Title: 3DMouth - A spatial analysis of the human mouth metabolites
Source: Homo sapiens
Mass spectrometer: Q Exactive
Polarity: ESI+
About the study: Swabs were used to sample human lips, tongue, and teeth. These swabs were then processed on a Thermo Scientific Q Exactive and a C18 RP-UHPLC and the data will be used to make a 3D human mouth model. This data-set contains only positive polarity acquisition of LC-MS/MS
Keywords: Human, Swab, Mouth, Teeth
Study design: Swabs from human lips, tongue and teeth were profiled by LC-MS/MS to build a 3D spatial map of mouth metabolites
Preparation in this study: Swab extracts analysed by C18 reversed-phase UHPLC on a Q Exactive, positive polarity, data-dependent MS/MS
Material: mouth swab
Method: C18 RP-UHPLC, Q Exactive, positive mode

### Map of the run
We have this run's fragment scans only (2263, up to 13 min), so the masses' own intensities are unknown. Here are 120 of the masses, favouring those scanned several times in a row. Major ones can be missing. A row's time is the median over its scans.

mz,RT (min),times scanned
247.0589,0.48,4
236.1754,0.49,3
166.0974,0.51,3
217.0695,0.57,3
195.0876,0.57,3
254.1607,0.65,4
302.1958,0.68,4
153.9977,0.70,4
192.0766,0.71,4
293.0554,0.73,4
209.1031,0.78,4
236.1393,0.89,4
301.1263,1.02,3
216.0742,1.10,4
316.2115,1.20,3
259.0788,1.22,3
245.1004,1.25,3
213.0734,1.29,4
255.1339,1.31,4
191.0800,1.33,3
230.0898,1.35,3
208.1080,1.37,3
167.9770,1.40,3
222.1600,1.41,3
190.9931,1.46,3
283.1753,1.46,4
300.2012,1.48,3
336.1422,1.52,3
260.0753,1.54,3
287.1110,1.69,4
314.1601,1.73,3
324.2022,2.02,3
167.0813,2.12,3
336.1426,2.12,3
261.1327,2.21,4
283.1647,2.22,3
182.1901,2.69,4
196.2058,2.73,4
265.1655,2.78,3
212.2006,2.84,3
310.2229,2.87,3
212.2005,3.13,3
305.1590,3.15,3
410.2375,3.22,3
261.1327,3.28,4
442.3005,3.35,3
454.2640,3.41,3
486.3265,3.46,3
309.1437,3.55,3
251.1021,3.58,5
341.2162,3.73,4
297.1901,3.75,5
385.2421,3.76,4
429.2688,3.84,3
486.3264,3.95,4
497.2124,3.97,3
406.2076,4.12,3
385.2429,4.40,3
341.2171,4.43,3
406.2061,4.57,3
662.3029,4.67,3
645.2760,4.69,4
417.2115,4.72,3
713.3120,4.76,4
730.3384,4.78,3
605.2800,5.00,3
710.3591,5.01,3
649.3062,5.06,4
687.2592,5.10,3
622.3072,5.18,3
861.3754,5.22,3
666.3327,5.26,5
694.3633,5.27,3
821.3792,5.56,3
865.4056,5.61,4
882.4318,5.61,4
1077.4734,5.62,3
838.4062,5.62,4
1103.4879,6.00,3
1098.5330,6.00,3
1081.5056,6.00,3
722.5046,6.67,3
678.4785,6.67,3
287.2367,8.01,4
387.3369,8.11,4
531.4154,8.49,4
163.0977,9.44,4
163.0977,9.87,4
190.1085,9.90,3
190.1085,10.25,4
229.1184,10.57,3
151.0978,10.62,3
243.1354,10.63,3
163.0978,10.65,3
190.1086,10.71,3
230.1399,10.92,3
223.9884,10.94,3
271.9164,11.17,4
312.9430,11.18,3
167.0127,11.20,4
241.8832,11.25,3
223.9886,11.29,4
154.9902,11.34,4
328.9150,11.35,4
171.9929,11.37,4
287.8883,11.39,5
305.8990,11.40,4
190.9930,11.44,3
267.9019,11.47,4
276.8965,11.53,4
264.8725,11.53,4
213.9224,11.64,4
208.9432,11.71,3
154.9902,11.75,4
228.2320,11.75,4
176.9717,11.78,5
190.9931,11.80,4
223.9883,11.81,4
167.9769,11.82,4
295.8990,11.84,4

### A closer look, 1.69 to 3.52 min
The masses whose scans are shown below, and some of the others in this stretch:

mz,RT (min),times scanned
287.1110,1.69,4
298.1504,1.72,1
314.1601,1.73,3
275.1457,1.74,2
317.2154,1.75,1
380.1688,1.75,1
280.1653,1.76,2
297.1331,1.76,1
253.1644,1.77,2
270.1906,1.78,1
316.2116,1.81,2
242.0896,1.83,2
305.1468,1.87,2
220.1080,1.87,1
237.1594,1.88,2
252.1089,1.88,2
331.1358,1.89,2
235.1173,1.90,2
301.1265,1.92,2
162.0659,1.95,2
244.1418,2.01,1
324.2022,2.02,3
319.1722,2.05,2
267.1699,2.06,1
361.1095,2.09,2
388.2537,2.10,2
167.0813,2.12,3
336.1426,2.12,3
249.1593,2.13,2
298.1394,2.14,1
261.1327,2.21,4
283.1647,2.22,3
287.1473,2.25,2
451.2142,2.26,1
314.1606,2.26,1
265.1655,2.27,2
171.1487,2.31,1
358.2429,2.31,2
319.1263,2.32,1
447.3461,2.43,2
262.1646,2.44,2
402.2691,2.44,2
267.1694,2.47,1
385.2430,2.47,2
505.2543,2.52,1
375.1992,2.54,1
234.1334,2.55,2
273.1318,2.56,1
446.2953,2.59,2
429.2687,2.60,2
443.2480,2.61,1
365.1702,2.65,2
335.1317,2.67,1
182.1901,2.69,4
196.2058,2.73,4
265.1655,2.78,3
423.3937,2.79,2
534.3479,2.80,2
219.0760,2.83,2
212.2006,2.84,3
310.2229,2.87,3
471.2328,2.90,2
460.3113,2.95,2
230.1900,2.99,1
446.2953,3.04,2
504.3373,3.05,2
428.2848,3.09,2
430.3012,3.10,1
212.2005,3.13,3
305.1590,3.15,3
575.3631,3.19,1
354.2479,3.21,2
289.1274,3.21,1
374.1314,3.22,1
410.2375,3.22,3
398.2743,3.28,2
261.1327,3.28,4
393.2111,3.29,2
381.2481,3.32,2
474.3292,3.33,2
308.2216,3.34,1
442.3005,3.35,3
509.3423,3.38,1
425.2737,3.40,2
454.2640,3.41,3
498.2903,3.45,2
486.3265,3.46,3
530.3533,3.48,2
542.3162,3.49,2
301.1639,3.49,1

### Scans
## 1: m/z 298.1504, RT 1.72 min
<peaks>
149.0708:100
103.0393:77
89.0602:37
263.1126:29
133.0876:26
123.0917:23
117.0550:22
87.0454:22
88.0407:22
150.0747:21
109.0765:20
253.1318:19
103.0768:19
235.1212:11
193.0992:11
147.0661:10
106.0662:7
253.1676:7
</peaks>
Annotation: Tentative composition C11H24NO8+. Another ion of the same compound would help confirm this.
Peaks: 87.0454 C4H7O2+ | 89.0602 C4H9O2+ | 103.0393 C4H7O3+ (C7H17NO5 lost) | 103.0768 C5H11O2+ (C6H13NO6 lost) | 117.0550 C5H9O3+ (C6H15NO5 lost) | 147.0661 C6H11O4+ (C5H13NO4 lost) | 263.1126 C11H19O7+ (H2O + NH3 lost)

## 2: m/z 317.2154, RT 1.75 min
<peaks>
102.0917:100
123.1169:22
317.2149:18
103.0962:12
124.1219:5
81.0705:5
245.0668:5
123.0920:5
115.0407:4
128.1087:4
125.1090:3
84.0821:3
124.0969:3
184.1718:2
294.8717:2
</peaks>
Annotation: C16H30NO5+; most likely C16H29NO5 as [M+H]+. No structure assigned. The selected precursor is its M+1 isotope peak.

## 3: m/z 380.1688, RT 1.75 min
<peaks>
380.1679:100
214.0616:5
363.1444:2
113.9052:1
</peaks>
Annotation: C18H23N5NaO3+; most likely C18H23N5O3 as [M+Na]+. No structure assigned. Another ion of the same compound would help confirm this.
Peaks: 363.1444 C18H20N4NaO3+ (NH3 lost) | 380.1679 precursor

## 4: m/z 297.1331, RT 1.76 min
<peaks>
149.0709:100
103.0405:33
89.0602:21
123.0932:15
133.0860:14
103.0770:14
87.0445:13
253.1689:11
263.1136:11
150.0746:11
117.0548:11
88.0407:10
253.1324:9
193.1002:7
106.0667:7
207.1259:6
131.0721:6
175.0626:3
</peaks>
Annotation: Tentative composition C15H21O6+. The call may need more than this one scan. Much of the strong signal is not assigned to this ion.

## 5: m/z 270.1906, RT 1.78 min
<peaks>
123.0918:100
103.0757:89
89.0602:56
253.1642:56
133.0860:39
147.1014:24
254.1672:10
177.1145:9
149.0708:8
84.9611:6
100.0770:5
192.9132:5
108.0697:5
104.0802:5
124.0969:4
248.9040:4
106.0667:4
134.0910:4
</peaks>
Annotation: The ion is C11H28NO6+. Likely class: Organooxygen compounds.
Peaks: 89.0602 C4H9O2+ | 103.0757 C5H11O2+ | 147.1014 C7H15O3+ | 253.1642 C11H25O6+ (NH3 lost)

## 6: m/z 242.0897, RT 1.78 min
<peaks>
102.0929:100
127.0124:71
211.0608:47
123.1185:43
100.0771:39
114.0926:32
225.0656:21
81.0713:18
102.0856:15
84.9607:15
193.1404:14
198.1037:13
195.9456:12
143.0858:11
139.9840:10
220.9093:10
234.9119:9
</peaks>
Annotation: Small ions: 100.0771 C5H10NO+, 81.0713 C6H9+.

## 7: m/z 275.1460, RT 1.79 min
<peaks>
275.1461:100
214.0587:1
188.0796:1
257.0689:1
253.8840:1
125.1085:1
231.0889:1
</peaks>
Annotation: Tentative composition C11H24NaO6+. Another ion of the same compound would help confirm this.

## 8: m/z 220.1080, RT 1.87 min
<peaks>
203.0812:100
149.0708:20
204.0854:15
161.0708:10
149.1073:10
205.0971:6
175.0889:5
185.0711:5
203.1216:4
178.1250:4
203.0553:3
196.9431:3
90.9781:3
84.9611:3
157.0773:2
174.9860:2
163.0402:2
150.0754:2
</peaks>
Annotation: The ion is C11H14N3O2+.
Peaks: 149.0708 C8H9N2O+ (C3H5NO lost) | 149.1073 C9H13N2+ (C2HNO2 lost) | 161.0708 C9H9N2O+ (C2H5NO lost) | 185.0711 C11H9N2O+ (H2O + NH3 lost) | 203.0812 C11H11N2O2+ (NH3 lost)

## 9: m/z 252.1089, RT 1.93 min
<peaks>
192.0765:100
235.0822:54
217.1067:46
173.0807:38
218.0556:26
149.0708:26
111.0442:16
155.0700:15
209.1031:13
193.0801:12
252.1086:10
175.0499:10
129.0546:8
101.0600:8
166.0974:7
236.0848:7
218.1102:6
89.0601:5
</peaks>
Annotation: C10H14N5O3+; most likely C10H13N5O3 as [M+H]+. No structure assigned.
Peaks: 89.0601 C4H9O2+ (C6H5N5O lost) | 101.0600 C5H9O2+ (C5H5N5O lost) | 111.0442 C6H7O2+ (C4H7N5O lost) | 129.0546 C6H9O3+ (C4H5N5 lost) | 149.0708 C8H9N2O+ (C2H5N3O2 lost) | 166.0974 C8H12N3O+ (C2H2N2O2 lost) | 175.0499 C9H7N2O2+ (CH7N3O lost) | 192.0765 C9H10N3O2+ (CH4N2O lost) | 209.1031 C9H13N4O2+ (HNCO lost) | 235.0822 C10H11N4O3+ (NH3 lost) | 252.1086 precursor

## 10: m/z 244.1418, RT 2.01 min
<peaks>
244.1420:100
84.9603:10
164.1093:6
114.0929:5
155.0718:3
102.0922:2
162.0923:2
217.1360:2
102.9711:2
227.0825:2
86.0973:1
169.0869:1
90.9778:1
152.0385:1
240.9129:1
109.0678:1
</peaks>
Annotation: The ion is C12H19N3NaO+. Another ion of the same compound would help confirm this.

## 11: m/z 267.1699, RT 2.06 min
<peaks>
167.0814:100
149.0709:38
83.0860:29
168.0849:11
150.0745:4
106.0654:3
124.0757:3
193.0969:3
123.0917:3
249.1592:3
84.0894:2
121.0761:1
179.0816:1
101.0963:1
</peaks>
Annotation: Tentative composition C14H23N2O3+.
Peaks: 83.0860 C6H11+ (C8H12N2O3 lost) | 149.0709 C8H9N2O+ (C6H14O2 lost) | 167.0814 C8H11N2O2+ (C6H12O lost)

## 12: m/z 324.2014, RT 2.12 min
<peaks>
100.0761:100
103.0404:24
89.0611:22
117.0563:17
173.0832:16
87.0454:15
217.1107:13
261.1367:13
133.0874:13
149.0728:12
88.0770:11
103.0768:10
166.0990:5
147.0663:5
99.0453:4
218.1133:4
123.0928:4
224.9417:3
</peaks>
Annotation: The ion is C14H30NO7+.
Peaks: 87.0454 C4H7O2+ | 89.0611 C4H9O2+ | 99.0453 C5H7O2+ | 103.0404 C4H7O3+ | 103.0768 C5H11O2+ | 147.0663 C6H11O4+ (C8H19NO3 lost)

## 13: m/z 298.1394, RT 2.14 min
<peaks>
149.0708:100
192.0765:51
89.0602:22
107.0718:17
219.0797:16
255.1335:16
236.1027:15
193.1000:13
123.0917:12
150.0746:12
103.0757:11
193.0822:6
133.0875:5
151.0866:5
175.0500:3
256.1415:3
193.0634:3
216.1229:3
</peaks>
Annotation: C13H20N3O5+; most likely C13H19N3O5 as [M+H]+. No structure assigned. Likely class: Benzene and substituted derivatives.
Peaks: 89.0602 C4H9O2+ | 103.0757 C5H11O2+ (C8H9N3O3 lost) | 107.0718 C4H11O3+ (C9H9N3O2 lost) | 123.0917 C7H11N2+ (C6H9NO5 lost) | 149.0708 C8H9N2O+ (C5H11NO4 lost) | 151.0866 C8H11N2O+ (C5H9NO4 lost) | 192.0765 C9H10N3O2+ (C4H10O3 lost) | 236.1027 C11H14N3O3+ (C2H6O2 lost) | 255.1335 C12H19N2O4+ (HNCO lost)

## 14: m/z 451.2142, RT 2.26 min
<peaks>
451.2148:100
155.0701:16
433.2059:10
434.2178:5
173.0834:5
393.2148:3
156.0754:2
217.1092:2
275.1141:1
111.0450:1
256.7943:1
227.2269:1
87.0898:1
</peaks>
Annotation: Tentative formulas, best first: C19H32N4NaO7+, score 0.10. Neutral losses: H2O to 433.2059. Small ions: 111.0450 C6H7O2+.

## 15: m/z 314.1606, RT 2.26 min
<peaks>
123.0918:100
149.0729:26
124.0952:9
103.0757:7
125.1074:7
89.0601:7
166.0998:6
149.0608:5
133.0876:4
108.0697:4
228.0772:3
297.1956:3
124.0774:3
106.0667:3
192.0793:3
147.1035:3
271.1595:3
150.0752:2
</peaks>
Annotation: Tentative composition C16H20N5O2+.
Peaks: 103.0757 C5H11O2+ | 123.0918 C7H11N2+ (C9H9N3O2 lost) | 125.1074 C7H13N2+ (C9H7N3O2 lost) | 149.0608 C9H9O2+ (C7H11N5 lost)

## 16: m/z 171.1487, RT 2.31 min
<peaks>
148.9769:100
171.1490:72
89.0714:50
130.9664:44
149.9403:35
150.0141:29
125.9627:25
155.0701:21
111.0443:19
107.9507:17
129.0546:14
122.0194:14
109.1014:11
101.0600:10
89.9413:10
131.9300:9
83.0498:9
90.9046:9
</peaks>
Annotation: Tentative composition C9H19N2O+. The call may need more than this one scan. Much of the strong signal is not assigned to this ion.

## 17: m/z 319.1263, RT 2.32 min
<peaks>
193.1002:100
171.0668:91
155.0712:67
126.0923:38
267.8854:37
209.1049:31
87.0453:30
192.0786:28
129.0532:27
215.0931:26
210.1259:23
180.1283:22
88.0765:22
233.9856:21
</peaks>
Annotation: Small ions: 126.0923 C7H12NO+, 88.0765 C4H10NO+, 87.0453 C4H7O2+.

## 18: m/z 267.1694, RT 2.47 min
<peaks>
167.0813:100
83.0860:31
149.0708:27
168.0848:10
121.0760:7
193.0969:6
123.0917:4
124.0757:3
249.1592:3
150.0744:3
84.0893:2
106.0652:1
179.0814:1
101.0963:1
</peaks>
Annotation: Tentative composition C14H23N2O3+.
Peaks: 83.0860 C6H11+ (C8H12N2O3 lost) | 121.0760 C7H9N2+ (C7H14O3 lost) | 123.0917 C7H11N2+ (C7H12O3 lost) | 149.0708 C8H9N2O+ (C6H14O2 lost) | 167.0813 C8H11N2O2+ (C6H12O lost) | 193.0969 C10H13N2O2+ (C4H10O lost)

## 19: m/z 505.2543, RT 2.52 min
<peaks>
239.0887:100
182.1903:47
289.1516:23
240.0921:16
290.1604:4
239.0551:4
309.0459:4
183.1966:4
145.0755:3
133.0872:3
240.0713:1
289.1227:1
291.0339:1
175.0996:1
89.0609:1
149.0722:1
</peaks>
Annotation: Tentative formulas, best first: C26H37N2O8+, score 0.13.

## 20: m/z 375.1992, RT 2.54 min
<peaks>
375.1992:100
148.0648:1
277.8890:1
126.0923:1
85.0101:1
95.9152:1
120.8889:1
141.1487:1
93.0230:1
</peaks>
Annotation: The ion is C16H32NaO8+. Another ion of the same compound would help confirm this.

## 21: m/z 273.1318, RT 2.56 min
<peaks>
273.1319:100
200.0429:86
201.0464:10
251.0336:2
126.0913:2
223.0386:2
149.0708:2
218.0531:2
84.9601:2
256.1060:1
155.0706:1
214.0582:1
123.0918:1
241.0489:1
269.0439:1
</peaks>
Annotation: C12H18N4NaO2+; most likely C12H18N4O2 as [M+Na]+. No structure assigned. Another ion of the same compound would help confirm this.
Peaks: 200.0429 C8H7N3NaO2+ (C4H11N lost) | 273.1319 precursor

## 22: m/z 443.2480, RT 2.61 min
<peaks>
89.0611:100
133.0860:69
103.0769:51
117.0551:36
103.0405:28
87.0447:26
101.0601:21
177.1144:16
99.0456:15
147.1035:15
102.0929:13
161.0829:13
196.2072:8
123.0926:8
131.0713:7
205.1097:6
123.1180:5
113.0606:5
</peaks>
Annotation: C19H39O11+; most likely C19H38O11 as [M+H]+. No structure assigned. Likely class: Carboxylic acids and derivatives.
Peaks: 87.0447 C4H7O2+ | 89.0611 C4H9O2+ | 99.0456 C5H7O2+ | 101.0601 C5H9O2+ | 103.0405 C4H7O3+ | 103.0769 C5H11O2+ | 113.0606 C6H9O2+ | 117.0551 C5H9O3+ | 123.1180 C9H15+ | 131.0713 C6H11O3+
Chance of each structure for C19H38O11 [M+H]+: O=C(O)CCOCCOCCOCCOCCOCCOCCOCCOCCO 18% | COC(=O)COCCOCCOCCOCCOCCOCCOCCOCCO 4% | other 78%

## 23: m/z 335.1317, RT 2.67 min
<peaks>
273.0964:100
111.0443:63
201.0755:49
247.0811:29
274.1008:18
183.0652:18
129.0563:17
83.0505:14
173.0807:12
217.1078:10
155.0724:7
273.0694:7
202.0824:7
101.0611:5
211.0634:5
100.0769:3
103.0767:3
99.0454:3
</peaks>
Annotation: Neutral losses: C6H10O5 to 173.0807. Small ions: 101.0611 C5H9O2+, 83.0505 C5H7O+.

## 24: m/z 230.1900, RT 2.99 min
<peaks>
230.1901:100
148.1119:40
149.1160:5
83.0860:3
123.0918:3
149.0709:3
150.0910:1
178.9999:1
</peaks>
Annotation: The ion is C16H24N+.
Peaks: 83.0860 C6H11+ (C10H13N lost) | 148.1119 C10H14N+ (C6H10 lost) | 230.1901 precursor

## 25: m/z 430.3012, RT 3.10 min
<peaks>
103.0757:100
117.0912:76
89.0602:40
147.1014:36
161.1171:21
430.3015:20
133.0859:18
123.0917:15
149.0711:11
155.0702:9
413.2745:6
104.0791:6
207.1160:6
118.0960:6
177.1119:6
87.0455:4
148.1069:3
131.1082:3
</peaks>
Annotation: C19H44NO9+; most likely C19H40O9 as [M+NH4]+. No structure assigned.
Peaks: 89.0602 C4H9O2+ | 103.0757 C5H11O2+ | 117.0912 C6H13O2+ | 147.1014 C7H15O3+ | 161.1171 C8H17O3+ | 177.1119 C8H17O4+ | 207.1160 C16H15+ | 413.2745 C19H41O9+ (NH3 lost) | 430.3015 precursor
Chance of each structure for C19H40O9 [M+NH4]+: CCOCCOCCOCCOCCOCCOCCOCCOCCOC (in silico) 12% | other 88%

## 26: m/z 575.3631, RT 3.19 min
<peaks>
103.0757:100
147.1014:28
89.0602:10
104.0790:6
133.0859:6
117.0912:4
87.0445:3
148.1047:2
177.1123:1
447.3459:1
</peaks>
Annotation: Tentatively COCCOCCOCCOCCOCCOCCOCCOCCOCCOCCOCCOCCOC (C26H54O13, [M+H]+).
Peaks: 89.0602 C4H9O2+ | 103.0757 C5H11O2+ | 117.0912 C6H13O2+ | 147.1014 C7H15O3+
Chance of each structure for C26H54O13 [M+H]+: COCCOCCOCCOCCOCCOCCOCCOCCOCCOCCOCCOCCOC 65% | other 35%

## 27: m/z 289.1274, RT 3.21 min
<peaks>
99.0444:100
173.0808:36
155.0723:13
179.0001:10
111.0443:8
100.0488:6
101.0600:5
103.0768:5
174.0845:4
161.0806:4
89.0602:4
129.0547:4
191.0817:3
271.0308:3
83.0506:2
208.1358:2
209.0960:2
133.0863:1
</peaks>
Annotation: C13H21O7+; most likely C13H20O7 as [M+H]+. No structure assigned.
Peaks: 99.0444 C5H7O2+ (C8H14O5 lost) | 101.0600 C5H9O2+ (C8H12O5 lost) | 103.0768 C5H11O2+ (C8H10O5 lost) | 111.0443 C6H7O2+ (C7H14O5 lost) | 161.0806 C7H13O4+ (C6H8O3 lost) | 173.0808 C8H13O4+ (C5H8O3 lost)

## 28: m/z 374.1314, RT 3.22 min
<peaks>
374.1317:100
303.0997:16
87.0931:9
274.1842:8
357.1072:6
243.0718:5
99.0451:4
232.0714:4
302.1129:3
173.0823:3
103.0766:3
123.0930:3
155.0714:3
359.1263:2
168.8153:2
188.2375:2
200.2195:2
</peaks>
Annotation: Neutral losses: NH3 to 357.1072. Small ions: 123.0930 C7H11N2+, 103.0766 C5H11O2+, 99.0451 C5H7O2+, 87.0931 C4H11N2+.

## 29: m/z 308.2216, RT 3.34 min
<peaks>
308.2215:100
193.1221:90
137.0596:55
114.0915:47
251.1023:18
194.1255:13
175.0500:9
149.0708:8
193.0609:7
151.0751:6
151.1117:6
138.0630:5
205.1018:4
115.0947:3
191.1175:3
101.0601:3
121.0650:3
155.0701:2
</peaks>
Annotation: C18H30NO3+; most likely C18H29NO3 as [M+H]+. No structure assigned.
Peaks: 114.0915 C6H12NO+ (C12H18O2 lost) | 137.0596 C8H9O2+ (C10H21NO lost) | 151.0751 C9H11O2+ (C9H19NO lost) | 151.1117 C10H15O+ (C8H15NO2 lost) | 193.1221 C12H17O2+ (C6H13NO lost) | 308.2215 precursor

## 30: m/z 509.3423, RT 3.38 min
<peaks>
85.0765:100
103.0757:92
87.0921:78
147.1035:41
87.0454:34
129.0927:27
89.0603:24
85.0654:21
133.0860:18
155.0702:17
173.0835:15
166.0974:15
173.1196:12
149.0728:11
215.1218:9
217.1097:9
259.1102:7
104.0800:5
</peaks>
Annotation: Small ions: 89.0603 C4H9O2+, 87.0921 C4H11N2+, 87.0454 C4H7O2+, 85.0765 C4H9N2+. Often a marker: 89.0603 (polyethylene glycol unit); isomers are possible.

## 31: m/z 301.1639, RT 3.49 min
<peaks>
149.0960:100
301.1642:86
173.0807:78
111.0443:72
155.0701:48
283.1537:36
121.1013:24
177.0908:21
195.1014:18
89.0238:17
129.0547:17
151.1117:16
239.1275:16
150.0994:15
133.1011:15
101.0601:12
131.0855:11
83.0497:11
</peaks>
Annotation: Tentative composition C15H25O6+.
Peaks: 83.0497 C5H7O+ | 89.0238 C3H5O3+ | 101.0601 C5H9O2+ | 111.0443 C6H7O2+ (C9H18O4 lost) | 121.1013 C9H13+ (C6H12O6 lost) | 129.0547 C6H9O3+ (C9H16O3 lost) | 131.0855 C10H11+ | 149.0960 C10H13O+ (C5H12O5 lost) | 151.1117 C10H15O+ (C5H10O5 lost) | 173.0807 C8H13O4+ (C7H12O2 lost) | 195.1014 C11H15O3+ (C4H10O3 lost) | 239.1275 C13H19O4+ (C2H6O2 lost) | 283.1537 C15H23O5+ (H2O lost) | 301.1642 precursor

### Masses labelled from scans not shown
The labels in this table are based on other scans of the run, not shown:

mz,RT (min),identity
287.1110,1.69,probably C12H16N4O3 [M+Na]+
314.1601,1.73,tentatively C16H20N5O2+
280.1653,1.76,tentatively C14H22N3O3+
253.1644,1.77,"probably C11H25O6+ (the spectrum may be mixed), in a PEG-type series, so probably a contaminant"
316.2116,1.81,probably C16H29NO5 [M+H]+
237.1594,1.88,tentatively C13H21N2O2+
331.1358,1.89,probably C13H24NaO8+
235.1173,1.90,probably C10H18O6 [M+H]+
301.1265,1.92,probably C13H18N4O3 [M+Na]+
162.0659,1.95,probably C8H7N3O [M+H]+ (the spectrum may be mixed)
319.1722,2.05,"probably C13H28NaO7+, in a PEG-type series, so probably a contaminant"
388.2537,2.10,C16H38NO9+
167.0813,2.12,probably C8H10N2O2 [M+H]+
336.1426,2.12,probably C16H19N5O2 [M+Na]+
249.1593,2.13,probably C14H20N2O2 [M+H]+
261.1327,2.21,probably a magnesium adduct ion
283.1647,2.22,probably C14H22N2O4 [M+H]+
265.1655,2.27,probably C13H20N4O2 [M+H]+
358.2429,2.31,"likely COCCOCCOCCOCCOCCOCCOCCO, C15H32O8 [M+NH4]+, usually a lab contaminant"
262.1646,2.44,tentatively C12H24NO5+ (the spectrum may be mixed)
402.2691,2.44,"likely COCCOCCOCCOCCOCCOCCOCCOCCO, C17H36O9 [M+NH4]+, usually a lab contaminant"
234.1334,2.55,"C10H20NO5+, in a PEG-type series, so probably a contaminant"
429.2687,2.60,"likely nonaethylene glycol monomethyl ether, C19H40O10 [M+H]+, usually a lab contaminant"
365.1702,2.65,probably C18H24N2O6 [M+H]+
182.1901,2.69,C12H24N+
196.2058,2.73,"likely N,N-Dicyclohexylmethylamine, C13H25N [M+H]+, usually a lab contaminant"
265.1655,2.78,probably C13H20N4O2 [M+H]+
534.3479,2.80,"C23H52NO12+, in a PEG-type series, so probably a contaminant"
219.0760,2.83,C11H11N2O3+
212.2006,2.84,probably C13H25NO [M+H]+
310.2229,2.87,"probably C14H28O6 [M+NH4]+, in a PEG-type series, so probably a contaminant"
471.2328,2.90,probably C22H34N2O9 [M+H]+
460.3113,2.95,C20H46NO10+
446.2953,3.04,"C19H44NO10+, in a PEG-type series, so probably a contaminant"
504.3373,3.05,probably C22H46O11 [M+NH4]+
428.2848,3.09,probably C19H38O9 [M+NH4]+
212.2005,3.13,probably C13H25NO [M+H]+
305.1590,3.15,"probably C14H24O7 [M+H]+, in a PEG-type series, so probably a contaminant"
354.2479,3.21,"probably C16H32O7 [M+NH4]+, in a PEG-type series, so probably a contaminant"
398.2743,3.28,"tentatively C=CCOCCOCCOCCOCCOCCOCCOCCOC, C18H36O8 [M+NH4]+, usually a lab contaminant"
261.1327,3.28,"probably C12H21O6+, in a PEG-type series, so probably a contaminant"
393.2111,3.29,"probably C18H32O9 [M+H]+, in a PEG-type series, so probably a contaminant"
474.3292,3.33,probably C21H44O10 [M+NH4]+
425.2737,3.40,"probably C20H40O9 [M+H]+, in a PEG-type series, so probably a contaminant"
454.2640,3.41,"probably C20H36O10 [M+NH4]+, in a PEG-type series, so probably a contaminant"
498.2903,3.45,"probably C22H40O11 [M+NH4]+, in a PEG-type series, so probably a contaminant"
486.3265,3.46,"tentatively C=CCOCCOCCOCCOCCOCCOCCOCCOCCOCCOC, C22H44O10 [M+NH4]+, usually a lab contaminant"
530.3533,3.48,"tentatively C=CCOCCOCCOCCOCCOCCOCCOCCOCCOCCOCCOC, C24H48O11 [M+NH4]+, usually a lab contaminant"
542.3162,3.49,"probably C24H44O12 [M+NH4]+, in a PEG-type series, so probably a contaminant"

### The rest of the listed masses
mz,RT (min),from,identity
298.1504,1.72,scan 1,tentatively C11H24NO8+
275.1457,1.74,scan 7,"tentatively C11H24NaO6+, in a PEG-type series, so probably a contaminant"
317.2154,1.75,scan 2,perhaps an isotope peak of C16H30NO5+
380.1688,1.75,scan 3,probably C18H23N5O3 [M+Na]+
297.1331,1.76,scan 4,tentatively C15H21O6+ (the spectrum may be mixed)
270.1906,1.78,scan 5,"C11H28NO6+, in a PEG-type series, so probably a contaminant"
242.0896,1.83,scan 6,unassigned
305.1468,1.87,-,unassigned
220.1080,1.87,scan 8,C11H14N3O2+
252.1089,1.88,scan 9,probably C10H13N5O3 [M+H]+
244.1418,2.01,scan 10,probably C12H19N3NaO+
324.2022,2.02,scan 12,C14H30NO7+
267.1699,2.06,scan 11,tentatively C14H23N2O3+
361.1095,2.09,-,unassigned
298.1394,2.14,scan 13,probably C13H19N3O5 [M+H]+
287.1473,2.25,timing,probably [M+Na]+ of the molecule that gives 265.1655 (C13H20N4O2)
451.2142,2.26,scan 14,unassigned
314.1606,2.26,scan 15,tentatively C16H20N5O2+
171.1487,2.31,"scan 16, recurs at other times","tentatively C9H19N2O+ (the spectrum may be mixed) (perhaps background, or a peak's tail)"
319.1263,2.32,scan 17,unassigned
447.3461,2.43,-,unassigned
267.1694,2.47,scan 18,tentatively C14H23N2O3+
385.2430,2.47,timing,"probably [M+H]+ of the molecule that gives 402.2691 (likely COCCOCCOCCOCCOCCOCCOCCOCCO), usually a lab contaminant"
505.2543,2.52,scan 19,unassigned
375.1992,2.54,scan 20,probably C16H32NaO8+
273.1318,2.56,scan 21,probably C12H18N4O2 [M+Na]+
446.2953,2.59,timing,"probably [M+NH4]+ of the molecule that gives 429.2687 (likely nonaethylene glycol monomethyl ether), usually a lab contaminant"
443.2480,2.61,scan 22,probably C19H38O11 [M+H]+
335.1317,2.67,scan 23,unassigned
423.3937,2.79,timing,probably [2M+H]+ of the molecule that gives 212.2006 (C13H25NO)
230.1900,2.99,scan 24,C16H24N+
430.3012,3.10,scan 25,probably C19H40O9 [M+NH4]+
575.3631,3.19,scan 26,"tentatively COCCOCCOCCOCCOCCOCCOCCOCCOCCOCCOCCOCCOC, C26H54O13 [M+H]+, usually a lab contaminant"
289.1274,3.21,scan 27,probably C13H20O7 [M+H]+
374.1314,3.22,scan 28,unassigned
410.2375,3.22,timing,"probably [M+NH4]+ of the molecule that gives 393.2111 (C18H32O9), in a PEG-type series, so probably a contaminant"
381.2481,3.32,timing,"probably [M+H]+ of the molecule that gives 398.2743 (tentatively C=CCOCCOCCOCCOCCOCCOCCOCCOC), usually a lab contaminant"
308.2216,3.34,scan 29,probably C18H29NO3 [M+H]+
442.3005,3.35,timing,"probably [M+NH4]+ of the molecule that gives 425.2737 (C20H40O9), in a PEG-type series, so probably a contaminant"
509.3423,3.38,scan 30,unassigned
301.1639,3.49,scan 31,tentatively C15H25O6+

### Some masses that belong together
- At 2.27 min, 2 masses probably come from one molecule, C13H20N4O2: 265.1655 [M+H]+ and 287.1473 [M+Na]+.
- At 2.44 min, 2 masses probably come from one molecule, likely COCCOCCOCCOCCOCCOCCOCCOCCO (C17H36O9), usually a lab contaminant: 402.2691 [M+NH4]+ and 385.2430 [M+H]+.
- At 2.60 min, 2 masses probably come from one molecule, likely nonaethylene glycol monomethyl ether (C19H40O10), usually a lab contaminant: 429.2687 [M+H]+ and 446.2953 [M+NH4]+.
- At 2.84 min, 2 masses probably come from one molecule, C13H25NO: 212.2006 [M+H]+ and 423.3937 [2M+H]+.
- At 3.28 min, 2 masses probably come from one molecule, tentatively C=CCOCCOCCOCCOCCOCCOCCOCCOC (C18H36O8), usually a lab contaminant: 398.2743 [M+NH4]+ and 381.2481 [M+H]+.
- At 3.29 min, 2 masses probably come from one molecule, C18H32O9, in a PEG-type series, so probably a contaminant: 393.2111 [M+H]+ and 410.2375 [M+NH4]+.
- At 3.40 min, 2 masses probably come from one molecule, C20H40O9, in a PEG-type series, so probably a contaminant: 425.2737 [M+H]+ and 442.3005 [M+NH4]+.